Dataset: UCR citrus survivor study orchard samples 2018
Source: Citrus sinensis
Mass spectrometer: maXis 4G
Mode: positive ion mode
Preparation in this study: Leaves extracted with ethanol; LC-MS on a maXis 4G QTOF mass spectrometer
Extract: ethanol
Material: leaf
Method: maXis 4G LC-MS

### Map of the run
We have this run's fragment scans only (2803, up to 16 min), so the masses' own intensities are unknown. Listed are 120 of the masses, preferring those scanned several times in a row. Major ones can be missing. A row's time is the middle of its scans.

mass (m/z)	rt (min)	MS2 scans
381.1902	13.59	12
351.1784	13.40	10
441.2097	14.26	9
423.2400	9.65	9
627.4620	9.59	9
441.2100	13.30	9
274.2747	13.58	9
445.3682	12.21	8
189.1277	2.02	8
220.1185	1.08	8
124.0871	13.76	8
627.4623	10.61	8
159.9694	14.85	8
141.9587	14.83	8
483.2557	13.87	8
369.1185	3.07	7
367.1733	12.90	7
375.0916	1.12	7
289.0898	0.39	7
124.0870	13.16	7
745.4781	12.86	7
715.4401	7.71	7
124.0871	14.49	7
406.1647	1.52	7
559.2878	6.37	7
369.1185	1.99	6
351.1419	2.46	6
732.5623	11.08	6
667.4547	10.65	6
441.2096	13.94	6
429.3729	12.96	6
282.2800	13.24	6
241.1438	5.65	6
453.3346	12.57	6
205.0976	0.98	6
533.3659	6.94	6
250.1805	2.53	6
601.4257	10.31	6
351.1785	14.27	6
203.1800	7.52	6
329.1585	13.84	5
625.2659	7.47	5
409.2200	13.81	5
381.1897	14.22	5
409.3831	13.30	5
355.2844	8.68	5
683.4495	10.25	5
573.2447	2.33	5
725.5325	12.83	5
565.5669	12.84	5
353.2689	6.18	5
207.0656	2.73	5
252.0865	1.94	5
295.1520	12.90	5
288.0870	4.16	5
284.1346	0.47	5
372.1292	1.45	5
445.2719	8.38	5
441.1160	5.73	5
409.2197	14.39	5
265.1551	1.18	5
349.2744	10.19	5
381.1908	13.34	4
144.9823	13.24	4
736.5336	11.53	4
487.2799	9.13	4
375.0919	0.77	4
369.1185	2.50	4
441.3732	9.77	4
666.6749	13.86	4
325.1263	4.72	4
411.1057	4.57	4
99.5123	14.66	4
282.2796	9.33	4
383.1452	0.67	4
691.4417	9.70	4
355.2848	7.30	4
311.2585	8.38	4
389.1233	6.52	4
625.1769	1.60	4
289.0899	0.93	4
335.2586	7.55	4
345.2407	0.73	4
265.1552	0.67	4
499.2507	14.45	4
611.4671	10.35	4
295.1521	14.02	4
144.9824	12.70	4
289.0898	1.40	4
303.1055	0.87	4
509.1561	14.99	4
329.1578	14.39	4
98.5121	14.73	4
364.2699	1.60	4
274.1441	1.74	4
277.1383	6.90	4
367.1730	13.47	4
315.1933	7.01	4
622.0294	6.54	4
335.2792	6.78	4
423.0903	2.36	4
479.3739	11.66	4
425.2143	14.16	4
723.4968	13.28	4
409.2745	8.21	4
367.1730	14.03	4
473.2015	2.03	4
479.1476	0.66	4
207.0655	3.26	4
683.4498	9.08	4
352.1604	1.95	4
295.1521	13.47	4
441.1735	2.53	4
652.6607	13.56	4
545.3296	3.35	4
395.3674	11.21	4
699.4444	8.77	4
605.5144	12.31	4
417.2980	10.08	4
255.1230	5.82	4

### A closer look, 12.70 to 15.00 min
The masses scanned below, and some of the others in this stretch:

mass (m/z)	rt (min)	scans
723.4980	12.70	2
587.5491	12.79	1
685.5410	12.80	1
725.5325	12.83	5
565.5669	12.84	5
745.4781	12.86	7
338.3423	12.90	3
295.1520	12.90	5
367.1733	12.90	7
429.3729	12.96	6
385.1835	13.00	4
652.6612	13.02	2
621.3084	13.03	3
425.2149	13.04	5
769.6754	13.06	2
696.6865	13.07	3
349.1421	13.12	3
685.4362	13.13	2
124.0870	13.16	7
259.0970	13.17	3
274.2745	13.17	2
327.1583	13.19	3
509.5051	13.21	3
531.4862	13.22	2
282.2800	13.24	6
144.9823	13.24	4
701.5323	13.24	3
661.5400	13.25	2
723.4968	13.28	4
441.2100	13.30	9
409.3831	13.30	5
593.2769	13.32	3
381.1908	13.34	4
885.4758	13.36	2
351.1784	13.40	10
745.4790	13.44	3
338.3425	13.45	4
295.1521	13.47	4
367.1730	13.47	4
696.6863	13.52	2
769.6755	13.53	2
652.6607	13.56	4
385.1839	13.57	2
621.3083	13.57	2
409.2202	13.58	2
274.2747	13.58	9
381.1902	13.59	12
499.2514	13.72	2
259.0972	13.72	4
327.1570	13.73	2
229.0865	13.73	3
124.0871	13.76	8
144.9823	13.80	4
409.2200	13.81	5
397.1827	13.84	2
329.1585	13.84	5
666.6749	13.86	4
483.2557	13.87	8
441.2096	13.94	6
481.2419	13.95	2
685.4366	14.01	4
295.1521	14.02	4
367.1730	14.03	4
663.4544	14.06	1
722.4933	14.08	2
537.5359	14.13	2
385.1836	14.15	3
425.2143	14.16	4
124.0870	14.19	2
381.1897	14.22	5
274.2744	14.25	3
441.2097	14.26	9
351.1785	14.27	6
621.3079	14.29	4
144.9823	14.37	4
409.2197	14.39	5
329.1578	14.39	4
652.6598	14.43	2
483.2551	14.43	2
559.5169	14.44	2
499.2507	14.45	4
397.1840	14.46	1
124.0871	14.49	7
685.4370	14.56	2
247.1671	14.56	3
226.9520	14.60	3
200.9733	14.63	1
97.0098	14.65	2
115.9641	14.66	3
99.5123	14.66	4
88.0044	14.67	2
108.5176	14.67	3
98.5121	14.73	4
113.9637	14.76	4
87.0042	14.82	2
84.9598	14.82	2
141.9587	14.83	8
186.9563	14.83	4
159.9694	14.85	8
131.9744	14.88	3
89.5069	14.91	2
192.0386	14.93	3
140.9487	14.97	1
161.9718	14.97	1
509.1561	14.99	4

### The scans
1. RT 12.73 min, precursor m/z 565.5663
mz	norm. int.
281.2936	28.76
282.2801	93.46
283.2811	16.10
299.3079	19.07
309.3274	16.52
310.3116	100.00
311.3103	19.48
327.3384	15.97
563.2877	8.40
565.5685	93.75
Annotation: [M+H]+ of C36H72N2O2; probably N-[2-(hexadecanoylamino)ethyl]octadecanamide, CCCCCCCCCCCCCCCCCC(=O)NCCNC(=O)CCCCCCCCCCCCCCC or a near isomer. A better scan would help confirm this.
Assigned peaks: 565.5685 = C36H73N2O2+ precursor; 327.3384 = C20H43N2O+; 310.3116 = C20H40NO+; 309.3274 = C20H41N2+; 282.2801 = C18H36NO+

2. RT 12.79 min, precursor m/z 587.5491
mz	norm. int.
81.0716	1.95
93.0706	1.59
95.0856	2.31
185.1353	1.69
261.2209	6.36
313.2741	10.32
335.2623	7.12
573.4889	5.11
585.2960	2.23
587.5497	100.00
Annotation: Appears at about the same time as scan 1, and together they fit one molecule, C36H72N2O2, as [M+H]+ there and [M+Na]+ here. So this ion is probably C36H72N2NaO2+.

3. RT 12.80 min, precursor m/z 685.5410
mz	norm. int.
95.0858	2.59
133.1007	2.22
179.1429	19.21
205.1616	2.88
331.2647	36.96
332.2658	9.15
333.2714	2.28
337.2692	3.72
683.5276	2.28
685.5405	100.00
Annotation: Best ion formula, uncertain: C43H73O6+.
Assigned peaks: 685.5405 = C43H73O6+ precursor; 331.2647 = C22H35O2+; 179.1429 = C12H19O+; 133.1007 = C10H13+; 95.0858 = C7H11+

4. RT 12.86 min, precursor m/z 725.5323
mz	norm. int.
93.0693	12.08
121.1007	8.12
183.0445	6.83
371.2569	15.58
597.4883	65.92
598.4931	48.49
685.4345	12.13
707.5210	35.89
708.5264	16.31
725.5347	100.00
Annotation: Neutral losses: H2O to 707.5210. By mass alone: 121.1007 C9H13+. No confident formula. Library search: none.

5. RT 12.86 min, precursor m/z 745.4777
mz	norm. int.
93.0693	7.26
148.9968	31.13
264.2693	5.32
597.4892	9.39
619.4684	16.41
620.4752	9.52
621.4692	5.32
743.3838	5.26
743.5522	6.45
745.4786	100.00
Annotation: No confident formula. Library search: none.

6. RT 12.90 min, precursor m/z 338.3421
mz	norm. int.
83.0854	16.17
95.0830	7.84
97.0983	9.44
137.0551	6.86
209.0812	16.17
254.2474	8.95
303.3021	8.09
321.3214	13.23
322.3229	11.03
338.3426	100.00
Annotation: Likely formula C22H43NO ([M+H]+, ion C22H44NO+).

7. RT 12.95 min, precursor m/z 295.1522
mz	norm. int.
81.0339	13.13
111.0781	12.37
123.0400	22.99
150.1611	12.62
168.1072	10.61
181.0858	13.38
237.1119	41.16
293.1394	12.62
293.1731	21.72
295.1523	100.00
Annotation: Best ion formula, uncertain: C14H24NaO5+. A better scan would help confirm this.

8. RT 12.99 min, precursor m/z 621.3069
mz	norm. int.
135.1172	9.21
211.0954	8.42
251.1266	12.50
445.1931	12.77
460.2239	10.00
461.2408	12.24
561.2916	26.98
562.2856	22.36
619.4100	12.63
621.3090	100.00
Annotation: By mass alone: 135.1172 C10H15+. No confident formula. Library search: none.

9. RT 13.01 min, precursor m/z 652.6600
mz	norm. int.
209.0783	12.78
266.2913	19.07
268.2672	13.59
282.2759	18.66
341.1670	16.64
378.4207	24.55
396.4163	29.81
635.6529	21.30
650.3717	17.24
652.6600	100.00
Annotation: Best ion formula, uncertain: C42H86NO3+. A better scan would help confirm this.

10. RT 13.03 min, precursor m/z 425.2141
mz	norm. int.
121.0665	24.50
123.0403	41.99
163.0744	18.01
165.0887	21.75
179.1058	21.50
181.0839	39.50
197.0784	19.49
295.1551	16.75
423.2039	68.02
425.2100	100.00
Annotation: No confident formula. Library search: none.

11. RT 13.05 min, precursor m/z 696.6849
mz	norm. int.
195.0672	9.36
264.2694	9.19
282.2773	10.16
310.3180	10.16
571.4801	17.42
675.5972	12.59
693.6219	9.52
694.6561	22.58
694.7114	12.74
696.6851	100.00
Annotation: Best ion formula, uncertain: C44H90NO4+. A better scan would help confirm this.

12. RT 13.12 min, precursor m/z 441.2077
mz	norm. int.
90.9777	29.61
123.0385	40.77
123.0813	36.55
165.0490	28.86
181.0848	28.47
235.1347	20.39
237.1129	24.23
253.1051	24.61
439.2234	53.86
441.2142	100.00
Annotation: No confident formula. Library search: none.

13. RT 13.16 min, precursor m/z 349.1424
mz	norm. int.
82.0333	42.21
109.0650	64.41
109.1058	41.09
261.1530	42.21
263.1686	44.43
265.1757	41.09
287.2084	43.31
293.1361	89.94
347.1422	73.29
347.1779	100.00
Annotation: By mass alone: 109.0650 C7H9O+. No confident formula. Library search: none.

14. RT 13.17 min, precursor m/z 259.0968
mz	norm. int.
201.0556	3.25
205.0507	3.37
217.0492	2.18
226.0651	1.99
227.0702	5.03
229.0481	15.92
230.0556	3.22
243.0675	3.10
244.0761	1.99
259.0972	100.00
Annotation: Ion formula C15H15O4+; adduct and structure open. A better scan would help confirm this.

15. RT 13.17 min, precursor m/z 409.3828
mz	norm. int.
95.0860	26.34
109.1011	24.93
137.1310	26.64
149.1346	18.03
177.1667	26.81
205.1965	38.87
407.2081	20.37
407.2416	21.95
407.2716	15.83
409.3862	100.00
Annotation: The ion at 205.1965 would be the monomer if this is a proton-bound dimer. By mass alone: 109.1011 C8H13+, 95.0860 C7H11+. No confident formula. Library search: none.

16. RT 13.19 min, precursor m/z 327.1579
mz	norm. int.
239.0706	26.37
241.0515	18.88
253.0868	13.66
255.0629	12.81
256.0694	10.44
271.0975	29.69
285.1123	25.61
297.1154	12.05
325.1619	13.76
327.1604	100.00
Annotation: Best ion formula, uncertain: C20H23O4+. A better scan would help confirm this.

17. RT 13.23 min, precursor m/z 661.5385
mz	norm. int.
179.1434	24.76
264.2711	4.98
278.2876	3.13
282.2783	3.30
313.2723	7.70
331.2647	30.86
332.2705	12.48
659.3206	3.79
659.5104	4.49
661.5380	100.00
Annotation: Best ion formula, uncertain: C41H73O6+. A better scan would help confirm this.
Assigned peaks: 661.5380 = C41H73O6+ precursor; 331.2647 = C22H35O2+; 179.1434 = C12H19O+

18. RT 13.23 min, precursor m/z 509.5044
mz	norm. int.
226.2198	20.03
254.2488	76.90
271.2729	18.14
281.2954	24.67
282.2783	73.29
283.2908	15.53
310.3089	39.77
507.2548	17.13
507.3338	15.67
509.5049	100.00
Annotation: Best ion formula, uncertain: C32H65N2O2+.

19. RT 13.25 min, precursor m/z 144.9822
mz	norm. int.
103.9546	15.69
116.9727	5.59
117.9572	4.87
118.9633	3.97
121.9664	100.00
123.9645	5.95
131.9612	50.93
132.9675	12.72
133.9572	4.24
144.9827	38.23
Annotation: Likely inorganic or metal-containing ion.

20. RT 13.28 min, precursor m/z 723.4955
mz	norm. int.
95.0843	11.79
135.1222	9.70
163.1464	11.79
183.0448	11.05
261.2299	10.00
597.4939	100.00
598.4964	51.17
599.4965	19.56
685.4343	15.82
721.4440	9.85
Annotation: Best ion formula, uncertain: C41H72O8P+. Some main peaks are unassigned, so the spectrum may be mixed.

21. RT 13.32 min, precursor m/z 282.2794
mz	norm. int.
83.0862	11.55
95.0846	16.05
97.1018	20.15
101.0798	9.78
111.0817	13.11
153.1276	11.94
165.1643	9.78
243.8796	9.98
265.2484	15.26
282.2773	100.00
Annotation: By mass alone: 165.1643 C12H21+, 153.1276 C10H17O+, 97.1018 C7H13+, 83.0862 C6H11+. No confident formula. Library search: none.

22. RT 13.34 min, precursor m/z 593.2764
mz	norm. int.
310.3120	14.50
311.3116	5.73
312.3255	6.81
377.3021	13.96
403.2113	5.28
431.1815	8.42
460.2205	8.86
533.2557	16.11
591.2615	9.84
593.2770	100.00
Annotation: Best ion formula, uncertain: C35H37N4O5+. A better scan would help confirm this.

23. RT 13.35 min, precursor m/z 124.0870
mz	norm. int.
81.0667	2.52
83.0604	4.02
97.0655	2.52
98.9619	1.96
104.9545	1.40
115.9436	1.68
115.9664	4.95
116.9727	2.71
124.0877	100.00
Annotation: Best ion formula, uncertain: C6H10N3+.

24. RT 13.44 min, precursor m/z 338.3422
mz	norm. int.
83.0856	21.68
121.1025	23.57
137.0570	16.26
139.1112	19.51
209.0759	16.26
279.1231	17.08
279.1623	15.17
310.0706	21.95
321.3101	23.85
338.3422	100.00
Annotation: Best ion formula, uncertain: C22H44NO+. Some main peaks are unassigned, so the spectrum may be mixed.

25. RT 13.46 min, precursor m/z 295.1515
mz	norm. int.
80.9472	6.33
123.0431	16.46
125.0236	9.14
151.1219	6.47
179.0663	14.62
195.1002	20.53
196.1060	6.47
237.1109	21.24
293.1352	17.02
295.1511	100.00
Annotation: No confident formula. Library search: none.

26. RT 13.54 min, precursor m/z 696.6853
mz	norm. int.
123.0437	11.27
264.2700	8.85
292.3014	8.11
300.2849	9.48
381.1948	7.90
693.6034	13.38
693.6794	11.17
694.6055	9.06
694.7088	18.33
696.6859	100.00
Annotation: Best ion formula, uncertain: C44H90NO4+. A better scan would help confirm this.

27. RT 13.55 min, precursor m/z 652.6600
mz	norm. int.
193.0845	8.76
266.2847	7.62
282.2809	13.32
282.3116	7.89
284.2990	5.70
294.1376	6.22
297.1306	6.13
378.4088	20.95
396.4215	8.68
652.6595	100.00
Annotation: Best ion formula, uncertain: C42H86NO3+.

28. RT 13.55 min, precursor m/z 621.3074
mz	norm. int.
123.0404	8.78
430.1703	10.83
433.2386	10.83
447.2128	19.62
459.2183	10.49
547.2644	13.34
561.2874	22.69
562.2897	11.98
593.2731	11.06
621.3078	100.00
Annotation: Best ion formula, uncertain: C37H41N4O5+. A better scan would help confirm this.
Assigned peaks: 621.3078 = C37H41N4O5+ precursor; 561.2874 = C35H37N4O3+ (C2H4O2 lost); 447.2128 = C35H27+; 430.1703 = C34H22+•; 123.0404 = C2H7N2O4+

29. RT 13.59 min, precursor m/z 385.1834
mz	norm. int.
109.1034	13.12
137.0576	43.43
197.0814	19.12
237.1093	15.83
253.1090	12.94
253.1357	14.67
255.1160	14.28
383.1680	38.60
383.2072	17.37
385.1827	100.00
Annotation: No confident formula. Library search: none.

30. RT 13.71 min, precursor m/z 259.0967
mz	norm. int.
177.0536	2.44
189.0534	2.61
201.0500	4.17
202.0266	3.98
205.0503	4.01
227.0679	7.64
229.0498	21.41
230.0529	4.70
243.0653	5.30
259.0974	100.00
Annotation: Ion formula C15H15O4+; adduct and structure open. A better scan would help confirm this.
Assigned peaks: 259.0974 = C15H15O4+ precursor; 243.0653 = C14H11O4+ (CH4 lost); 229.0498 = C13H9O4+ (C2H6 lost); 205.0503 = C11H9O4+ (C4H6 lost); 202.0266 = C11H6O4+•
Candidates for C15H14O4 [M+H]+, with the chance of each: 5-Methoxyseselin, COc1cc2c(c3oc(=O)ccc13)C=CC(C)(C)O2 0.07; Xanthoxyletin, COc1c2c(cc3oc(=O)ccc13)OC(C)(C)C=C2 0.05; Alloxanthoxyletin, COc1cc2oc(=O)ccc2c2c1C=CC(C)(C)O2 0.04; other 0.84

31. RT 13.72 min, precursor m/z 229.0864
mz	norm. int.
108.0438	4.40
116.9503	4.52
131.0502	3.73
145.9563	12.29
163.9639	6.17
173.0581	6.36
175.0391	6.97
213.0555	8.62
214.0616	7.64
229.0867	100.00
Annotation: Ion formula C14H13O3+; adduct and structure open.

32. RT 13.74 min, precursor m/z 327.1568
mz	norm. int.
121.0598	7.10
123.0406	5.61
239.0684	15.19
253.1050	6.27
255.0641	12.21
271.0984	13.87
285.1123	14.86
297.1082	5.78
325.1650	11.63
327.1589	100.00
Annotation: Best ion formula, uncertain: C18H24NaO4+.

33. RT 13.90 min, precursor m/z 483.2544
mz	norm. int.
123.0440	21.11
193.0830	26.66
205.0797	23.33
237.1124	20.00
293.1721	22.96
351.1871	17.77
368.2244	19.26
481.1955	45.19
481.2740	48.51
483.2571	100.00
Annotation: By mass alone: 123.0440 C7H7O2+. No confident formula. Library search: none.

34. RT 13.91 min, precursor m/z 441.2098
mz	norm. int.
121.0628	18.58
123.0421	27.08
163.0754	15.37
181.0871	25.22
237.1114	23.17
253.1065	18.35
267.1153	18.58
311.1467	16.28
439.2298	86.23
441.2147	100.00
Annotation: No confident formula. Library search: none.

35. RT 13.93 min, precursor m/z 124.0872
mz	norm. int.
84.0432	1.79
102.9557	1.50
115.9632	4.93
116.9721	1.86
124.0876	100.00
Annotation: Best ion formula, uncertain: C6H10N3+. A better scan would help confirm this.

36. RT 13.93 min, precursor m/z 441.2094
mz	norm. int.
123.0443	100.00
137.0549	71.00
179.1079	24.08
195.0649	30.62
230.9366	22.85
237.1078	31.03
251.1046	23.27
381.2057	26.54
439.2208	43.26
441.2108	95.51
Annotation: By mass alone: 123.0443 C7H7O2+. No confident formula. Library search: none.

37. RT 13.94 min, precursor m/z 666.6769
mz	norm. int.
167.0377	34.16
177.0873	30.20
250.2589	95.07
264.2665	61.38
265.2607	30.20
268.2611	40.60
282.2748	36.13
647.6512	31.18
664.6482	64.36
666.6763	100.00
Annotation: No confident formula. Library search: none.

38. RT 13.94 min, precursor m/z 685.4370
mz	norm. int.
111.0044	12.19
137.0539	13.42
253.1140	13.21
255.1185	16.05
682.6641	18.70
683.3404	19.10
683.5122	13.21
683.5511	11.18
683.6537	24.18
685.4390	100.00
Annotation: Best ion formula, uncertain: C42H63NaO4P+. This ion alone may not settle the call.

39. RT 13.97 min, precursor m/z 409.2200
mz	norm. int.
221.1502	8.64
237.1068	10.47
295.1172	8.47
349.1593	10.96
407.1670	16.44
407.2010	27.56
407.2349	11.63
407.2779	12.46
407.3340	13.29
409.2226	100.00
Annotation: No confident formula. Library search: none.

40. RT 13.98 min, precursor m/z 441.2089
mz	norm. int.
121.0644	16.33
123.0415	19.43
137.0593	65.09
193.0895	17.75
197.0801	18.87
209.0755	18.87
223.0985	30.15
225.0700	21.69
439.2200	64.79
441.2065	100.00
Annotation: No confident formula. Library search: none.

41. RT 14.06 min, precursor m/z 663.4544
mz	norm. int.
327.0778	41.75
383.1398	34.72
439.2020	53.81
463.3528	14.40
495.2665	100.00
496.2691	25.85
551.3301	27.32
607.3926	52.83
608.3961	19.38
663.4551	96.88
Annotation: Likely Tris(2,4-di-tert-butylphenyl)phosphate, CC(C)(C)c1ccc(OP(=O)(Oc2ccc(C(C)(C)C)cc2C(C)(C)C)Oc2ccc(C(C)(C)C)cc2C(C)(C)C)c(C(C)(C)C)c1 (C42H63O4P, [M+H]+).
Assigned peaks: 663.4551 = C42H64O4P+ precursor; 607.3926 = C38H56O4P+ (C4H8 lost); 551.3301 = C34H48O4P+; 495.2665 = C30H40O4P+; 439.2020 = C26H32O4P+; 383.1398 = C22H24O4P+; 327.0778 = C18H16O4P+
Candidates for C42H63O4P [M+H]+, with the chance of each: Tris(2,4-di-tert-butylphenyl)phosphate, CC(C)(C)c1ccc(OP(=O)(Oc2ccc(C(C)(C)C)cc2C(C)(C)C)Oc2ccc(C(C)(C)C)cc2C(C)(C)C)c(C(C)(C)C)c1 0.80; other 0.20

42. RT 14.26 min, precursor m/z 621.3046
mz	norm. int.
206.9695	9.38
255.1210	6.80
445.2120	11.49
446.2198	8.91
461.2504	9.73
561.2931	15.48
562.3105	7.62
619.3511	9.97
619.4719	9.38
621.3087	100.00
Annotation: No confident formula. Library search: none.

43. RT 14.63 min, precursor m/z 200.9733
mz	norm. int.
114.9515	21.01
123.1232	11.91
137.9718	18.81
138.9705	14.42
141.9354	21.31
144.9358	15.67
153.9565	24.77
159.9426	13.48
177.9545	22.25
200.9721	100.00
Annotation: Likely inorganic or metal-containing ion.

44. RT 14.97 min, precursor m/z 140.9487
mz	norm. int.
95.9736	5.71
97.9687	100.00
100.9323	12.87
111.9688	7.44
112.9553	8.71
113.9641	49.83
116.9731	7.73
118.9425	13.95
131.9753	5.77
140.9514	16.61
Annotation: Likely inorganic or metal-containing ion.

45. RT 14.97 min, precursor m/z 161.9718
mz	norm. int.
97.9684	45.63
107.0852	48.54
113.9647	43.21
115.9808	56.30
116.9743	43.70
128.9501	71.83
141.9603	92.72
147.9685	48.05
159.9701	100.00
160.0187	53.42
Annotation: Likely inorganic or metal-containing ion.

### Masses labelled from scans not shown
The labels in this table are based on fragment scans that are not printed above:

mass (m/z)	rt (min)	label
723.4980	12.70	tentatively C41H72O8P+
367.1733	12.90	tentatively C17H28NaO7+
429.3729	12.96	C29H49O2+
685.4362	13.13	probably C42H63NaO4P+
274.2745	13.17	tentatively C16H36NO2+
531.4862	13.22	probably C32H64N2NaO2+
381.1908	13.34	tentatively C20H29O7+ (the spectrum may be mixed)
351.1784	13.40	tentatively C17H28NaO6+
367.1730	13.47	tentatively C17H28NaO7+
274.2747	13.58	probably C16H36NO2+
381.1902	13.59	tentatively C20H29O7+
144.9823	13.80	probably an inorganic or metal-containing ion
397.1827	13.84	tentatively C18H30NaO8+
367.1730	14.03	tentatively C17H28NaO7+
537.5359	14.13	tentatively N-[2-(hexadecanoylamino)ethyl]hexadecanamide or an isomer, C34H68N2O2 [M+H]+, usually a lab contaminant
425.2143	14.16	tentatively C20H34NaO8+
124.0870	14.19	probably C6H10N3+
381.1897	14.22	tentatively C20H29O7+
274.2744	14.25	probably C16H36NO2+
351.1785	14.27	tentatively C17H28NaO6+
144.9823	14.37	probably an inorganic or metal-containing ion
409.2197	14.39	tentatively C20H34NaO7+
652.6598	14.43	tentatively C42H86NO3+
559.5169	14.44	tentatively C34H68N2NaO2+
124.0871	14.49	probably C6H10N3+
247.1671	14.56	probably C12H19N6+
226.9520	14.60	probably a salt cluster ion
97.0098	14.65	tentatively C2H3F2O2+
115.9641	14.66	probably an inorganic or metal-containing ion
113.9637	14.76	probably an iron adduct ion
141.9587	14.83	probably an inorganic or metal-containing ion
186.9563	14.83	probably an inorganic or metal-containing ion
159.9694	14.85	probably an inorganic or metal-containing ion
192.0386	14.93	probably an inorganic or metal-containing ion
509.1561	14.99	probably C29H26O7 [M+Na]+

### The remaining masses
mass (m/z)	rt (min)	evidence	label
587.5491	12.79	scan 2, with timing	probably [M+Na]+ of the molecule that gives 565.5669 (likely N-[2-(hexadecanoylamino)ethyl]octadecanamide or an isomer), usually a lab contaminant
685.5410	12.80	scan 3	tentatively C43H73O6+
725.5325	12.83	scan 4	unassigned
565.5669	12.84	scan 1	likely N-[2-(hexadecanoylamino)ethyl]octadecanamide or an isomer, C36H72N2O2 [M+H]+, usually a lab contaminant
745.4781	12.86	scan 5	unassigned
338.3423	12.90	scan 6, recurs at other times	probably C22H43NO [M+H]+ (perhaps background, or a peak's tail)
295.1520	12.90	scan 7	tentatively C14H24NaO5+
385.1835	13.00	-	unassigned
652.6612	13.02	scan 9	tentatively C42H86NO3+
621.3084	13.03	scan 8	unassigned
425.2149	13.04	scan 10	unassigned
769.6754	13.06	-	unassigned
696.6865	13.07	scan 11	tentatively C44H90NO4+
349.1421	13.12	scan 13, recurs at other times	unassigned (perhaps background, or a peak's tail)
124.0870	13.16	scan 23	tentatively C6H10N3+
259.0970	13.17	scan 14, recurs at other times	probably C15H15O4+ (perhaps background, or a peak's tail)
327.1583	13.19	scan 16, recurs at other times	tentatively C20H23O4+ (perhaps background, or a peak's tail)
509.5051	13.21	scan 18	tentatively C32H65N2O2+
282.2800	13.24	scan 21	unassigned
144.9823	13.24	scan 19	probably an inorganic or metal-containing ion
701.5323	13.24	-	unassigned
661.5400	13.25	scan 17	tentatively C41H73O6+
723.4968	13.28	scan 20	tentatively C41H72O8P+ (the spectrum may be mixed)
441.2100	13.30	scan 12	unassigned
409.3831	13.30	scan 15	unassigned
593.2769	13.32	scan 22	tentatively C35H37N4O5+
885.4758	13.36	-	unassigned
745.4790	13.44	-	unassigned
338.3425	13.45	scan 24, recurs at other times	tentatively C22H44NO+ (the spectrum may be mixed) (perhaps background, or a peak's tail)
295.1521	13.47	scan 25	unassigned
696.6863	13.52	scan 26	tentatively C44H90NO4+
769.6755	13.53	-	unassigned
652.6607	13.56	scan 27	tentatively C42H86NO3+
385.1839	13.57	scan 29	unassigned
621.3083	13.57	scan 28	tentatively C37H41N4O5+
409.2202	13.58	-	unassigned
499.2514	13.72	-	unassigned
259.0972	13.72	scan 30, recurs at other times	probably C15H15O4+ (perhaps background, or a peak's tail)
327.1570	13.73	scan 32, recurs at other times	tentatively C18H24NaO4+ (perhaps background, or a peak's tail)
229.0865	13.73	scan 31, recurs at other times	probably C14H13O3+ (perhaps background, or a peak's tail)
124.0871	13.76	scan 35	tentatively C6H10N3+
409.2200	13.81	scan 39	unassigned
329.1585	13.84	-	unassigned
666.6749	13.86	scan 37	unassigned
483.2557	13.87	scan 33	unassigned
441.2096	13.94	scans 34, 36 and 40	unassigned
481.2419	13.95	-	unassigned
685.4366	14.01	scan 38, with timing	probably [M+Na]+ of the molecule that gives 663.4544 (likely Tris(2,4-di-tert-butylphenyl)phosphate), usually a lab contaminant
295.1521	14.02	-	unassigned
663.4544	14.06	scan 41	likely Tris(2,4-di-tert-butylphenyl)phosphate, C42H63O4P [M+H]+, usually a lab contaminant
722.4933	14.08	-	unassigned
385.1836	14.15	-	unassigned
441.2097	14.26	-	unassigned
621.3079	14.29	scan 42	unassigned
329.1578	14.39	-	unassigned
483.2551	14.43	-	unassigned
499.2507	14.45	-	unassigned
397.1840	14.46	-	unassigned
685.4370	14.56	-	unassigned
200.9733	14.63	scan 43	probably an inorganic or metal-containing ion
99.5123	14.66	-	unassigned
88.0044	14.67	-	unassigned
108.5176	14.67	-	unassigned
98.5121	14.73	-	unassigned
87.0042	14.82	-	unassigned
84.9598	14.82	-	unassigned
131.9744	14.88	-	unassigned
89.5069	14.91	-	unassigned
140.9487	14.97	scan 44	probably an inorganic or metal-containing ion
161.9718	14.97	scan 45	probably an inorganic or metal-containing ion

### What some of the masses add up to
- At 12.84 min, 2 masses probably come from one molecule, likely N-[2-(hexadecanoylamino)ethyl]octadecanamide or an isomer (C36H72N2O2), usually a lab contaminant: 565.5669 [M+H]+ and 587.5491 [M+Na]+.
- At 14.06 min, 2 masses probably come from one molecule, likely Tris(2,4-di-tert-butylphenyl)phosphate (C42H63O4P), usually a lab contaminant: 663.4544 [M+H]+ and 685.4366 [M+Na]+.